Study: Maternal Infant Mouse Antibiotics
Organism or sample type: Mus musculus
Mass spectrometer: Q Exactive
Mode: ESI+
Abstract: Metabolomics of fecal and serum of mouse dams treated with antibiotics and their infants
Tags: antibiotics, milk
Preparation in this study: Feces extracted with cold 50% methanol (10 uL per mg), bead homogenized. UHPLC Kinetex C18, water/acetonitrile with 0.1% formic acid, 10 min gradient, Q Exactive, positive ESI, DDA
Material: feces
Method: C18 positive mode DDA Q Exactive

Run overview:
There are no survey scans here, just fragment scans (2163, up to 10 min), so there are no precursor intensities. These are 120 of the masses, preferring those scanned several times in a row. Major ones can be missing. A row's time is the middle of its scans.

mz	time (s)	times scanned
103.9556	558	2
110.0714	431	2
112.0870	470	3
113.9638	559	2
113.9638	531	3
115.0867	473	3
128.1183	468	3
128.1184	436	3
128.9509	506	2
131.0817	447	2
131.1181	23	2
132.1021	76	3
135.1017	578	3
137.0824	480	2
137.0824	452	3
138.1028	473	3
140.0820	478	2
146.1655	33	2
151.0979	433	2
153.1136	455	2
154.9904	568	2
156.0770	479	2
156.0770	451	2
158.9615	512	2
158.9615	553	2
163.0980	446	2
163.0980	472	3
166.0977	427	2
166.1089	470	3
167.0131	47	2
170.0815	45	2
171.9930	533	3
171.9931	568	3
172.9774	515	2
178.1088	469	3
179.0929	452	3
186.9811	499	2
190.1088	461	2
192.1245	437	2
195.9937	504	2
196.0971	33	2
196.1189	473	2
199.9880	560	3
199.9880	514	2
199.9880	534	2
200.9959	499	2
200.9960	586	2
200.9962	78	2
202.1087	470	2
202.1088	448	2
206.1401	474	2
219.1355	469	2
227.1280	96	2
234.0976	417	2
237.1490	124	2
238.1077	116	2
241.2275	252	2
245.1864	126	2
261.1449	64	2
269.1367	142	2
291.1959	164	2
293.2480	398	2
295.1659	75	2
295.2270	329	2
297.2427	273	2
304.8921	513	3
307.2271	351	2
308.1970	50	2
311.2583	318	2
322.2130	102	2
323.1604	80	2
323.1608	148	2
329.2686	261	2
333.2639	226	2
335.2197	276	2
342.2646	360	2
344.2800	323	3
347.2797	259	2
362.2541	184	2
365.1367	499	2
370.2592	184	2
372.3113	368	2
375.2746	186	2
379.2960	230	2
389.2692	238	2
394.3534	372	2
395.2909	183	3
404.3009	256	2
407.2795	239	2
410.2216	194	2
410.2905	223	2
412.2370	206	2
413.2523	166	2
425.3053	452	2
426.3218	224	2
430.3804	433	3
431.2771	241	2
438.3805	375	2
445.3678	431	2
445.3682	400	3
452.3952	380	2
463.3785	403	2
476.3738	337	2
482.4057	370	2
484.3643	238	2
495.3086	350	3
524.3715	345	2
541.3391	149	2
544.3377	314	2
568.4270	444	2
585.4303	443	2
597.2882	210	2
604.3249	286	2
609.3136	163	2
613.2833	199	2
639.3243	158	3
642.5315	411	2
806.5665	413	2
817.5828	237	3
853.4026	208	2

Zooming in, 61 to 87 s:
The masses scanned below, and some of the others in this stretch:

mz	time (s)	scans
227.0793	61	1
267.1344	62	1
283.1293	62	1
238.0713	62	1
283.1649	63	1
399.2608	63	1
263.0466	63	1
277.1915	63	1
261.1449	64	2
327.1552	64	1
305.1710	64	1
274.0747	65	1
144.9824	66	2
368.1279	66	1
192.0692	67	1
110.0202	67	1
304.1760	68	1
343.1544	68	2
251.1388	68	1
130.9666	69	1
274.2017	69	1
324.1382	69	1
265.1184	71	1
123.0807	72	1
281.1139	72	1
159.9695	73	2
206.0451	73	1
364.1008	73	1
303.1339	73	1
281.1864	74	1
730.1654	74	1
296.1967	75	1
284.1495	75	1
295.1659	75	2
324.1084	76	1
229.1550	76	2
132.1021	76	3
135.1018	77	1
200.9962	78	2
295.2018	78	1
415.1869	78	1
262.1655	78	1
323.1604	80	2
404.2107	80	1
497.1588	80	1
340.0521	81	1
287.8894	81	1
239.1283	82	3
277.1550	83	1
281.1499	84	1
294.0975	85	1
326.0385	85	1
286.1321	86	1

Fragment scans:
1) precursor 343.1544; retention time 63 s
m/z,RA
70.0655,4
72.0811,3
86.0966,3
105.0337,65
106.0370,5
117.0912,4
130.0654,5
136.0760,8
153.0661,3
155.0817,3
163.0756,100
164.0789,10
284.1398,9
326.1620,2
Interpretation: [M+H]+ of C20H22O5; a weak lead is Di(propylene glycol) dibenzoate, CC(COCC(C)OC(=O)c1ccccc1)OC(=O)c1ccccc1 or something close to it. A better scan would help confirm this.
Peak formulas, by exact mass: 105.0337: C7H5O+; 117.0912: C6H13O2+; 163.0756: C10H11O2+ (C10H12O3 lost)
Chance of each structure for C20H22O5 [M+H]+: Di(propylene glycol) dibenzoate, CC(COCC(C)OC(=O)c1ccccc1)OC(=O)c1ccccc1 39%; 2-(2-benzoyloxypropoxy)propyl benzoate, CC(COC(=O)c1ccccc1)OCC(C)OC(=O)c1ccccc1 23%; 3-(3-benzoyloxypropoxy)propyl benzoate, O=C(OCCCOCCCOC(=O)c1ccccc1)c1ccccc1 9%; 3-(2-benzoyloxypropoxy)propyl benzoate, CC(COCCCOC(=O)c1ccccc1)OC(=O)c1ccccc1 3%; other 26%

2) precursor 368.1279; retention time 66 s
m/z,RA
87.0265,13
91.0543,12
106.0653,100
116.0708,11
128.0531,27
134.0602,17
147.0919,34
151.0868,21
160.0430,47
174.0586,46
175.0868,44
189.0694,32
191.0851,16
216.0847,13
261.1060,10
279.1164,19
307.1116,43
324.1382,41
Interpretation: [M+H]+ of C16H21N3O5S; a weak lead is CC1(C)SC(C(NC(=O)C(N)c2ccccc2)C(=O)O)NC1C(=O)O or something close to it. Class: Carboxylic acids and derivatives.
Peak formulas, by exact mass: 87.0265: C4H7S+; 91.0543: C7H7+; 106.0653: C7H8N+; 116.0708: C5H10NO2+; 128.0531: C6H10NS+; 134.0602: C8H8NO+; 147.0919: C9H11N2+; 151.0868: C8H11N2O+; 160.0430: C6H10NO2S+; 174.0586: C7H12NO2S+ (C9H10N2O3 lost); 175.0868: C10H11N2O+ (C6H11NO4S lost); 216.0847: C13H14NS+ (C3H8N2O5 lost); 261.1060: C14H17N2OS+ (C2H5NO4 lost); 279.1164: C14H19N2O2S+ (C2H3NO3 lost); 307.1116: C15H19N2O3S+ (CH3NO2 lost); 324.1382: C15H22N3O3S+ (CO2 lost)

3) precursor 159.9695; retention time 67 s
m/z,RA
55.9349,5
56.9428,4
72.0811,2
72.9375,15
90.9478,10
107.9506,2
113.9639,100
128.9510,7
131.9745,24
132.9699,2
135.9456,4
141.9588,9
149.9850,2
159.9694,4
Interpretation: Likely inorganic or metal-containing ion.

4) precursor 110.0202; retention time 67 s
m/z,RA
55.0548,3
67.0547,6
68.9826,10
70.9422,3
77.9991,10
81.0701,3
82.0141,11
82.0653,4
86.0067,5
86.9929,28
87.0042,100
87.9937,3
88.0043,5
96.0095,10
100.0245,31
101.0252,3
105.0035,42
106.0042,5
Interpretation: Likely inorganic or metal-containing ion.

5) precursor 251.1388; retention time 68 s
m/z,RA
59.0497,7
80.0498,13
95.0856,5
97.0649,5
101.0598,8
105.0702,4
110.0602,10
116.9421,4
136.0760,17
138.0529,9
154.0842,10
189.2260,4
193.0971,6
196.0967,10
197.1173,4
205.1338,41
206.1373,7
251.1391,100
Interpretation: The ion is C13H19N2O3+. A better scan would help confirm this.
Peak formulas, by exact mass: 59.0497: C3H7O+ (C10H12N2O2 lost); 80.0498: C5H6N+ (C8H13NO3 lost); 95.0856: C7H11+ (C6H8N2O3 lost); 97.0649: C6H9O+ (C7H10N2O2 lost); 101.0598: C5H9O2+ (C8H10N2O lost); 105.0702: C8H9+ (C5H10N2O3 lost); 110.0602: C6H8NO+ (C7H11NO2 lost); 136.0760: C8H10NO+ (C5H9NO2 lost); 193.0971: C10H13N2O2+ (C3H6O lost); 196.0967: C10H14NO3+ (C3H5N lost); 197.1173: C11H17O3+ (C2H2N2 lost); 205.1338: C12H17N2O+ (CH2O2 lost); 251.1391: C13H19N2O3+ (precursor)

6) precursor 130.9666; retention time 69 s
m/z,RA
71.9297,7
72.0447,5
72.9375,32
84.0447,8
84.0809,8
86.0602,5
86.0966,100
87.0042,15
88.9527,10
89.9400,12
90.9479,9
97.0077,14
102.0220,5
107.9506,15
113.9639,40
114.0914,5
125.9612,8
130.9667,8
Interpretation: Likely iron adduct ion: FeC2H5NO2+.

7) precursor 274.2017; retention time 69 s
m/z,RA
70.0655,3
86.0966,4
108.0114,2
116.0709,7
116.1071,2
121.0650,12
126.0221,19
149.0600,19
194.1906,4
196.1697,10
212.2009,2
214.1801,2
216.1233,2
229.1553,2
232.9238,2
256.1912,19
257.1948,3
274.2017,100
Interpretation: Likely formula C14H27NO4 ([M+H]+, ion C14H28NO4+).
Peak formulas, by exact mass: 70.0655: C4H8N+; 86.0966: C5H12N+ (C9H16O4 lost); 116.0709: C5H10NO2+ (C9H18O2 lost); 116.1071: C6H14NO+ (C8H14O3 lost); 121.0650: C8H9O+; 149.0600: C9H9O2+; 194.1906: C13H24N+ (CH4O4 lost); 196.1697: C12H22NO+ (C2H6O3 lost); 212.2009: C13H26NO+ (CH2O3 lost); 214.1801: C12H24NO2+ (C2H4O2 lost); 216.1233: C10H18NO4+ (C4H10 lost); 256.1912: C14H26NO3+ (H2O lost); 274.2017: C14H28NO4+ (precursor)
Chance of each structure for C14H27NO4 [M+H]+: CC1NC(CCCCCC(O)CC(=O)O)CCC1O (in silico) 12%; CCCC(O)CC1CCCC(CC(O)CC(=O)O)N1 (in silico) 3%; other 85%

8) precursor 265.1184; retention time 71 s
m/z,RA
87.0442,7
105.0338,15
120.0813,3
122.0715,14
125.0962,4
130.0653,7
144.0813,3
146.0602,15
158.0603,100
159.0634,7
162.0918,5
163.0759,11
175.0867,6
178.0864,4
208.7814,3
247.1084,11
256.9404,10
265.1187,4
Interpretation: The ion is C13H17N2O4+. A better scan would help confirm this.
Peak formulas, by exact mass: 87.0442: C4H7O2+ (C9H10N2O2 lost); 105.0338: C7H5O+ (C6H12N2O3 lost); 125.0962: C8H13O+ (C5H4N2O3 lost); 130.0653: C9H8N+ (C4H9NO4 lost); 146.0602: C9H8NO+ (C4H9NO3 lost); 158.0603: C10H8NO+ (C3H9NO3 lost); 162.0918: C10H12NO+ (C3H5NO3 lost); 163.0759: C10H11O2+ (C3H6N2O2 lost); 175.0867: C10H11N2O+ (C3H6O3 lost); 178.0864: C10H12NO2+ (C3H5NO2 lost); 247.1084: C13H15N2O3+ (H2O lost); 265.1187: C13H17N2O4+ (precursor)

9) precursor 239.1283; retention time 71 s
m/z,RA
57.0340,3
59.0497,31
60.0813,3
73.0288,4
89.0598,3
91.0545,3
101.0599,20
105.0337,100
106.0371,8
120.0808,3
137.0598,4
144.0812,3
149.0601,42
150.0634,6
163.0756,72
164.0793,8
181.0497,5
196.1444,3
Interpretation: Likely formula C13H18O4 ([M+H]+, ion C13H19O4+).
Peak formulas, by exact mass: 59.0497: C3H7O+ (C10H12O3 lost); 73.0288: C3H5O2+ (C10H14O2 lost); 101.0599: C5H9O2+ (C8H10O2 lost); 105.0337: C7H5O+ (C6H14O3 lost); 137.0598: C8H9O2+ (C5H10O2 lost); 149.0601: C9H9O2+ (C4H10O2 lost); 163.0756: C10H11O2+ (C3H8O2 lost); 181.0497: C9H9O4+ (C4H10 lost)

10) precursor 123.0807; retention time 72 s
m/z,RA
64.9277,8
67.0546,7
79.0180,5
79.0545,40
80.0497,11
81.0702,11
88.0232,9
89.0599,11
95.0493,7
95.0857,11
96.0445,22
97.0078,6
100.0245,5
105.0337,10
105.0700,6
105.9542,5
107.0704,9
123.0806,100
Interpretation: Likely formula C8H10O ([M+H]+, ion C8H11O+).

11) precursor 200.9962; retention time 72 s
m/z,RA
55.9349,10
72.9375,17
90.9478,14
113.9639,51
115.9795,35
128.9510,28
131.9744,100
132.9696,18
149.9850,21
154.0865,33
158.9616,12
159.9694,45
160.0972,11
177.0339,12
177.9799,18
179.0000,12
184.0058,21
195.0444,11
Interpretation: Likely inorganic or metal-containing ion.

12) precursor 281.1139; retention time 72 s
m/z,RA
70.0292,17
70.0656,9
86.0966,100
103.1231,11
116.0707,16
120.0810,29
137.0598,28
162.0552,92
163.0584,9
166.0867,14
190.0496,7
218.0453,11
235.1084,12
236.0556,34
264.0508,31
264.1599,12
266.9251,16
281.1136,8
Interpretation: Tentative composition C13H17N2O5+.
Peak formulas, by exact mass: 70.0292: C3H4NO+; 70.0656: C4H8N+; 86.0966: C5H12N+ (C8H5NO5 lost); 116.0707: C5H10NO2+ (C8H7NO3 lost); 120.0810: C8H10N+ (C5H7NO5 lost); 137.0598: C8H9O2+ (C5H8N2O3 lost); 162.0552: C9H8NO2+ (C4H9NO3 lost); 166.0867: C9H12NO2+ (C4H5NO3 lost); 190.0496: C10H8NO3+ (C3H9NO2 lost); 218.0453: C11H8NO4+; 235.1084: C12H15N2O3+ (CH2O2 lost); 236.0556: C11H10NO5+ (C2H7N lost); 281.1136: C13H17N2O5+ (precursor)

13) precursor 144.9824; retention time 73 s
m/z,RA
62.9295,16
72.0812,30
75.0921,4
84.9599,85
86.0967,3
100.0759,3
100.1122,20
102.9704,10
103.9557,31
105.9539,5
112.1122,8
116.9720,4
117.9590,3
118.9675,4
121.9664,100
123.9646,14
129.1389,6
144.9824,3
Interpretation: Likely inorganic or metal-containing ion.

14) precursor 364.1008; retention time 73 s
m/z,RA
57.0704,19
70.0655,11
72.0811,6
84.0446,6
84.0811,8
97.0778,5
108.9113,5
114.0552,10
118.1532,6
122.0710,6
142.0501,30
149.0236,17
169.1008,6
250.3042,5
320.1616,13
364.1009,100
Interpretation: Ranked ion formulas (unconfirmed): C15H19NNaO8+, score 0.58; C21H18NO3S+, score 0.40. Top candidate: [M+Na]+ of C15H19NO8. Under C15H19NNaO8+: peaks explained: 169.1008 C13H13+, 149.0236 C8H5O3+, 142.0501 C6H8NO3+, 114.0552 C5H8NO2+, 84.0811 C5H10N+, 84.0446 C4H6NO+, 72.0811 C4H10N+, 70.0655 C4H8N+, 57.0704 C4H9+. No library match.

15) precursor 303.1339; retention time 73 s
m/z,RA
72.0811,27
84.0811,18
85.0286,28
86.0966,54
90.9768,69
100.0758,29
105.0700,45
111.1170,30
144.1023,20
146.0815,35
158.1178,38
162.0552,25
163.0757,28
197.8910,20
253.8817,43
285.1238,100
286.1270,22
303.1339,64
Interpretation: Tentative composition C16H19N2O4+. A better scan would help confirm this.
Peak formulas, by exact mass: 72.0811: C4H10N+; 84.0811: C5H10N+; 85.0286: C4H5O2+; 86.0966: C5H12N+; 100.0758: C5H10NO+; 105.0700: C8H9+ (C8H10N2O4 lost); 111.1170: C8H15+ (C8H4N2O4 lost); 144.1023: C7H14NO2+ (C9H5NO2 lost); 146.0815: C6H12NO3+ (C10H7NO lost); 162.0552: C9H8NO2+ (C7H11NO2 lost); 163.0757: C10H11O2+ (C6H8N2O2 lost); 285.1238: C16H17N2O3+ (H2O lost); 303.1339: C16H19N2O4+ (precursor)

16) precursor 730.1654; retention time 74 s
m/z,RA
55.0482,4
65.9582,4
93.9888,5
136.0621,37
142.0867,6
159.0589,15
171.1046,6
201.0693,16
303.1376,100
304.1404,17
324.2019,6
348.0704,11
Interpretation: [M+H]+ of C23H37N7O14P2S, probably 3'-dephospho-acetyl-coenzyme A, CC(=O)SCCNC(=O)CCNC(=O)C(O)C(C)(C)COP(=O)(O)OP(=O)(O)OCC1OC(n2cnc3c(N)ncnc32)C(O)C1O. Class: Fatty Acyls.
Peak formulas, by exact mass: 136.0621: C5H6N5+ protonated adenine; 142.0867: C7H12NO2+; 159.0589: C6H11N2OS+
Chance of each structure for C23H37N7O14P2S [M+H]+: 3'-dephospho-acetyl-coenzyme A, CC(=O)SCCNC(=O)CCNC(=O)C(O)C(C)(C)COP(=O)(O)OP(=O)(O)OCC1OC(n2cnc3c(N)ncnc32)C(O)C1O 71%; other 29%

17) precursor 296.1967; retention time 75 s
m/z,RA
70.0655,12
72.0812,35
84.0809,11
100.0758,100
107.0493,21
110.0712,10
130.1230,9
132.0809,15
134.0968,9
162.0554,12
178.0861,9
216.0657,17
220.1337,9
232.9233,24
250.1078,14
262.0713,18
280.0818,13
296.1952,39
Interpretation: Small ions: 134.0968 C9H12N+, 132.0809 C9H10N+, 130.1230 C7H16NO+, 110.0712 C5H8N3+, 107.0493 C7H7O+, 100.0758 C5H10NO+, 84.0809 C5H10N+, 72.0812 C4H10N+, 70.0655 C4H8N+. Ranked ion formulas (unconfirmed): C15H26N3O3+, score 0.16. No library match.

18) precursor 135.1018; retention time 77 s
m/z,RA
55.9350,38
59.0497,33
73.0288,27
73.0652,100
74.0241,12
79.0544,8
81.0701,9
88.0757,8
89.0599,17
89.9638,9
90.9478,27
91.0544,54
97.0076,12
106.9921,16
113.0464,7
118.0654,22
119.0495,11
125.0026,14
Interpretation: Likely formula C6H14O3 ([M+H]+, ion C6H15O3+).

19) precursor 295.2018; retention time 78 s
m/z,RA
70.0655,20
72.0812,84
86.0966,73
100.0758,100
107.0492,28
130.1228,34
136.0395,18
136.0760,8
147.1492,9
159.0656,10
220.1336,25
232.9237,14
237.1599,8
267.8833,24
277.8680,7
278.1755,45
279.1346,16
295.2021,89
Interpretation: Tentative composition C16H27N2O3+.
Peak formulas, by exact mass: 70.0655: C4H8N+; 72.0812: C4H10N+; 86.0966: C5H12N+; 100.0758: C5H10NO+ (C11H17NO2 lost); 107.0492: C7H7O+ (C9H20N2O2 lost); 130.1228: C7H16NO+ (C9H11NO2 lost); 136.0395: C7H6NO2+ (C9H21NO lost); 136.0760: C8H10NO+ (C8H17NO2 lost); 147.1492: C7H19N2O+ (C9H8O2 lost); 220.1336: C13H18NO2+ (C3H9NO lost); 237.1599: C13H21N2O2+ (C3H6O lost); 278.1755: C16H24NO3+ (NH3 lost); 295.2021: C16H27N2O3+ (precursor)

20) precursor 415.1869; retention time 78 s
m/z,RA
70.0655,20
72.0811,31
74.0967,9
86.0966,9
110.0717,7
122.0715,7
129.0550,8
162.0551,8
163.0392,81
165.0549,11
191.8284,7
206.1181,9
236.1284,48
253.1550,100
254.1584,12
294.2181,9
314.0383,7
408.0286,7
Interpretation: Likely formula C22H26N2O6 ([M+H]+, ion C22H27N2O6+). Class: Cinnamic acids and derivatives.
Peak formulas, by exact mass: 70.0655: C4H8N+; 72.0811: C4H10N+; 74.0967: C4H12N+; 86.0966: C5H12N+; 129.0550: C6H9O3+; 162.0551: C9H8NO2+; 163.0392: C9H7O3+; 165.0549: C9H9O3+; 206.1181: C12H16NO2+; 236.1284: C13H18NO3+ (C9H9NO3 lost); 253.1550: C13H21N2O3+ (C9H6O3 lost)
Chance of each structure for C22H26N2O6 [M+H]+: O=C(C=Cc1ccc(O)c(O)c1)NCCCCNC(=O)CCc1ccc(O)c(O)c1 (in silico) 22%; other 78%

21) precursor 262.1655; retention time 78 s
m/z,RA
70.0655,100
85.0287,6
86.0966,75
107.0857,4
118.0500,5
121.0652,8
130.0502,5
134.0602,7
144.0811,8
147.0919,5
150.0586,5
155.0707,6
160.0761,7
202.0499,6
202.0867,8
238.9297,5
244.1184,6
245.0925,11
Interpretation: Likely formula C12H23NO5 ([M+H]+, ion C12H24NO5+). Class: Carboxylic acids and derivatives. A better scan would help confirm this.
Peak formulas, by exact mass: 70.0655: C4H8N+ (C8H16O5 lost); 85.0287: C4H5O2+ (C8H19NO3 lost); 86.0966: C5H12N+ (C7H12O5 lost); 107.0857: C8H11+; 118.0500: C4H8NO3+ (C8H16O2 lost); 121.0652: C8H9O+; 130.0502: C5H8NO3+ (C7H16O2 lost); 134.0602: C8H8NO+; 144.0811: C10H10N+; 160.0761: C10H10NO+
Chance of each structure for C12H23NO5 [M+H]+: CC(C)CC(NC(=O)C(O)C(C)(C)CO)C(=O)O 10%; CCC(C)C(NC(=O)C(O)C(C)(C)CO)C(=O)O (in silico) 3%; other 87%

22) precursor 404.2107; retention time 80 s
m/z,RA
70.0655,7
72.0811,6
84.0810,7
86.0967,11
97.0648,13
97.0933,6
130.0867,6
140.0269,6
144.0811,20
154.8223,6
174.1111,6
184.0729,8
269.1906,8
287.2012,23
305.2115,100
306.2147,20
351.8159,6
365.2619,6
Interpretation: Small ions: 144.0811 C10H10N+, 130.0867 C6H12NO2+, 97.0648 C6H9O+, 86.0967 C5H12N+, 84.0810 C5H10N+, 72.0811 C4H10N+, 70.0655 C4H8N+. No confident formula. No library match.

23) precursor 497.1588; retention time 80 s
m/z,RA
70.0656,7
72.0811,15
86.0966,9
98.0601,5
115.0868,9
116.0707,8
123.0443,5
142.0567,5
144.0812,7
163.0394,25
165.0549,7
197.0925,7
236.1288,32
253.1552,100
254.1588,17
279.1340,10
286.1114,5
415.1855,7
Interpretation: Small ions: 144.0812 C10H10N+, 123.0443 C7H7O2+, 116.0707 C5H10NO2+, 115.0868 C5H11N2O+, 86.0966 C5H12N+, 72.0811 C4H10N+, 70.0656 C4H8N+. Ranked ion formulas (unconfirmed): C22H29N2O9S+, score 0.27. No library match.

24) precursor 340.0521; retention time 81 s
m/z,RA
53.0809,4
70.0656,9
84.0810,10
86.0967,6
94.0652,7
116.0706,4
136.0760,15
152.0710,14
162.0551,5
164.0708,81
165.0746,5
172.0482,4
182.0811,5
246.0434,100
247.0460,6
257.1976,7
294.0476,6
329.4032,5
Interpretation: Small ions: 136.0760 C8H10NO+, 94.0652 C6H8N+, 86.0967 C5H12N+, 84.0810 C5H10N+, 70.0656 C4H8N+. Ranked ion formulas (unconfirmed): C14H15ClN3O3S+, score 0.45; C11H18NO7S2+, score 0.43; C13H15N3O4PS+, score 0.12. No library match.

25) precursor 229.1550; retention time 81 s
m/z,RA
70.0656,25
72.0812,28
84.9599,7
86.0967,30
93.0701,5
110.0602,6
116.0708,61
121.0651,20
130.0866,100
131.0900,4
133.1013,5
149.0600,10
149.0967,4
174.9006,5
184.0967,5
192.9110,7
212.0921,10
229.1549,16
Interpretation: Likely formula C11H20N2O3 ([M+H]+, ion C11H21N2O3+). Class: Carboxylic acids and derivatives.
Peak formulas, by exact mass: 70.0656: C4H8N+ (C7H13NO3 lost); 72.0812: C4H10N+ (C7H11NO3 lost); 86.0967: C5H12N+ (C6H9NO3 lost); 93.0701: C7H9+ (C4H12N2O3 lost); 110.0602: C6H8NO+ (C5H13NO2 lost); 116.0708: C5H10NO2+ (C6H11NO lost); 121.0651: C8H9O+; 130.0866: C6H12NO2+ (C5H9NO lost); 133.1013: C10H13+; 184.0967: C9H14NO3+ (C2H7N lost); 229.1549: C11H21N2O3+ (precursor)

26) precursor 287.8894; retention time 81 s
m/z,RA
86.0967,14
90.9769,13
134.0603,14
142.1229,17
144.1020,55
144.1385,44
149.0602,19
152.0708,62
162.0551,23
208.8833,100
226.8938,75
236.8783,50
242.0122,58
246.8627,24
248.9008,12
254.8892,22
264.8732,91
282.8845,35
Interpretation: Likely inorganic or metal-containing ion. A better scan would help confirm this.

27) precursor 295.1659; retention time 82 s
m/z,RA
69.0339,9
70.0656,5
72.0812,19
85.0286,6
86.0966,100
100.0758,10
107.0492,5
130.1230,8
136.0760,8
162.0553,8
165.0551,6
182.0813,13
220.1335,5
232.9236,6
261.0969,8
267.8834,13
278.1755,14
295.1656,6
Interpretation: [M+H]+ of C15H22N2O4; probably H-Leu-Tyr-OH, CC(C)CC(N)C(=O)NC(Cc1ccc(O)cc1)C(=O)O or a near isomer. Class: Carboxylic acids and derivatives.
Peak formulas, by exact mass: 69.0339: C4H5O+; 70.0656: C4H8N+; 72.0812: C4H10N+; 85.0286: C4H5O2+; 86.0966: C5H12N+; 100.0758: C5H10NO+ (C10H13NO3 lost); 107.0492: C7H7O+ (C8H16N2O3 lost); 130.1230: C7H16NO+ (C8H7NO3 lost); 136.0760: C8H10NO+ (C7H13NO3 lost); 162.0553: C9H8NO2+ (C6H15NO2 lost); 165.0551: C9H9O3+ (C6H14N2O lost); 182.0813: C9H12NO3+ (C6H11NO lost); 220.1335: C13H18NO2+ (C2H5NO2 lost); 295.1656: C15H23N2O4+ (precursor)
Chance of each structure for C15H22N2O4 [M+H]+: H-Leu-Tyr-OH, CC(C)CC(N)C(=O)NC(Cc1ccc(O)cc1)C(=O)O 18%; Ile-Tyr, CCC(C)C(N)C(=O)NC(Cc1ccc(O)cc1)C(=O)O 8%; other 74%

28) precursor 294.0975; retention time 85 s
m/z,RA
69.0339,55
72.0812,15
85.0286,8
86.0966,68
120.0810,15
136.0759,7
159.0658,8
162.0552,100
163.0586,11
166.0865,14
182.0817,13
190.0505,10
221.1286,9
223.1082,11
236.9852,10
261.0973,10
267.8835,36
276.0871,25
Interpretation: The ion is C14H16NO6+.
Peak formulas, by exact mass: 69.0339: C4H5O+; 72.0812: C4H10N+; 85.0286: C4H5O2+; 120.0810: C8H10N+ (C6H6O6 lost); 136.0759: C8H10NO+ (C6H6O5 lost); 159.0658: C7H11O4+ (C7H5NO2 lost); 162.0552: C9H8NO2+ (C5H8O4 lost); 166.0865: C9H12NO2+ (C5H4O4 lost); 182.0817: C9H12NO3+ (C5H4O3 lost); 190.0505: C10H8NO3+ (C4H8O3 lost); 276.0871: C14H14NO5+ (H2O lost)

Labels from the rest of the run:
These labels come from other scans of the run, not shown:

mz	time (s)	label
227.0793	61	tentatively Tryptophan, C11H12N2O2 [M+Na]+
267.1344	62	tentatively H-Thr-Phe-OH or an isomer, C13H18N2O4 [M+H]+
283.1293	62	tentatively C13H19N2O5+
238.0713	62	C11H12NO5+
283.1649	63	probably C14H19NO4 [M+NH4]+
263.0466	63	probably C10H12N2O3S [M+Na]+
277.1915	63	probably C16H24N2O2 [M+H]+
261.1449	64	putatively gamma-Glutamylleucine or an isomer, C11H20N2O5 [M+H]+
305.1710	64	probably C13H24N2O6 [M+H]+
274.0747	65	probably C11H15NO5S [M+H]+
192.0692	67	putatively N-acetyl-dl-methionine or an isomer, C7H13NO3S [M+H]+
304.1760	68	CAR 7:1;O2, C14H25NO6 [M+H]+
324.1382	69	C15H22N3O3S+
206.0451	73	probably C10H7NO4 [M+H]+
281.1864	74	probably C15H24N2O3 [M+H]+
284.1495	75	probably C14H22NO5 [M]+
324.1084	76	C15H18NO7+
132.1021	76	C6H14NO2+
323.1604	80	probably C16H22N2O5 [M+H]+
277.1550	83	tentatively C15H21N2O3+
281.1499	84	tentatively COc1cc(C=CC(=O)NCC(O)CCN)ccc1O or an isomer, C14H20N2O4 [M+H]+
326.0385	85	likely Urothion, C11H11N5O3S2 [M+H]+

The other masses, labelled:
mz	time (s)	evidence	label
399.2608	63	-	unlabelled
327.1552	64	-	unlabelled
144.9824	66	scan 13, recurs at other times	probably an inorganic or metal-containing ion (perhaps background, or a peak's tail)
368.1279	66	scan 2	tentatively CC1(C)SC(C(NC(=O)C(N)c2ccccc2)C(=O)O)NC1C(=O)O or an isomer, C16H21N3O5S [M+H]+
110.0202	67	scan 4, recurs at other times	probably an inorganic or metal-containing ion (perhaps background, or a peak's tail)
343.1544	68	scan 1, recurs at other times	tentatively Di(propylene glycol) dibenzoate or an isomer, C20H22O5 [M+H]+, usually a lab contaminant (perhaps background, or a peak's tail)
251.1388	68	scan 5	probably C13H19N2O3+
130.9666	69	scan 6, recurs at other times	probably an iron adduct ion (perhaps background, or a peak's tail)
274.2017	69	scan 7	probably C14H27NO4 [M+H]+
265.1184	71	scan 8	probably C13H17N2O4+
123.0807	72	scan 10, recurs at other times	probably C8H10O [M+H]+ (perhaps background, or a peak's tail)
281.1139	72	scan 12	tentatively C13H17N2O5+
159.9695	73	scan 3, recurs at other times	probably an inorganic or metal-containing ion (perhaps background, or a peak's tail)
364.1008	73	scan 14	unlabelled
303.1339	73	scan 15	tentatively C16H19N2O4+
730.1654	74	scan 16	likely 3'-dephospho-acetyl-coenzyme A, C23H37N7O14P2S [M+H]+
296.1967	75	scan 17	unlabelled
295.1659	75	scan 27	likely H-Leu-Tyr-OH or an isomer, C15H22N2O4 [M+H]+
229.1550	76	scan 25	probably C11H20N2O3 [M+H]+
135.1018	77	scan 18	probably C6H14O3 [M+H]+
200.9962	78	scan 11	probably an inorganic or metal-containing ion
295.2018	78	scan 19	tentatively C16H27N2O3+
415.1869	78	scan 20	probably C22H26N2O6 [M+H]+
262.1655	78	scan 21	probably C12H23NO5 [M+H]+
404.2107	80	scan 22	unlabelled
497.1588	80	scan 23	unlabelled
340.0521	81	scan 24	unlabelled
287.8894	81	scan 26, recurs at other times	probably an inorganic or metal-containing ion (perhaps background, or a peak's tail)
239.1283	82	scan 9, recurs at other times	probably C13H18O4 [M+H]+ (perhaps background, or a peak's tail)
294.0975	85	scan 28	C14H16NO6+
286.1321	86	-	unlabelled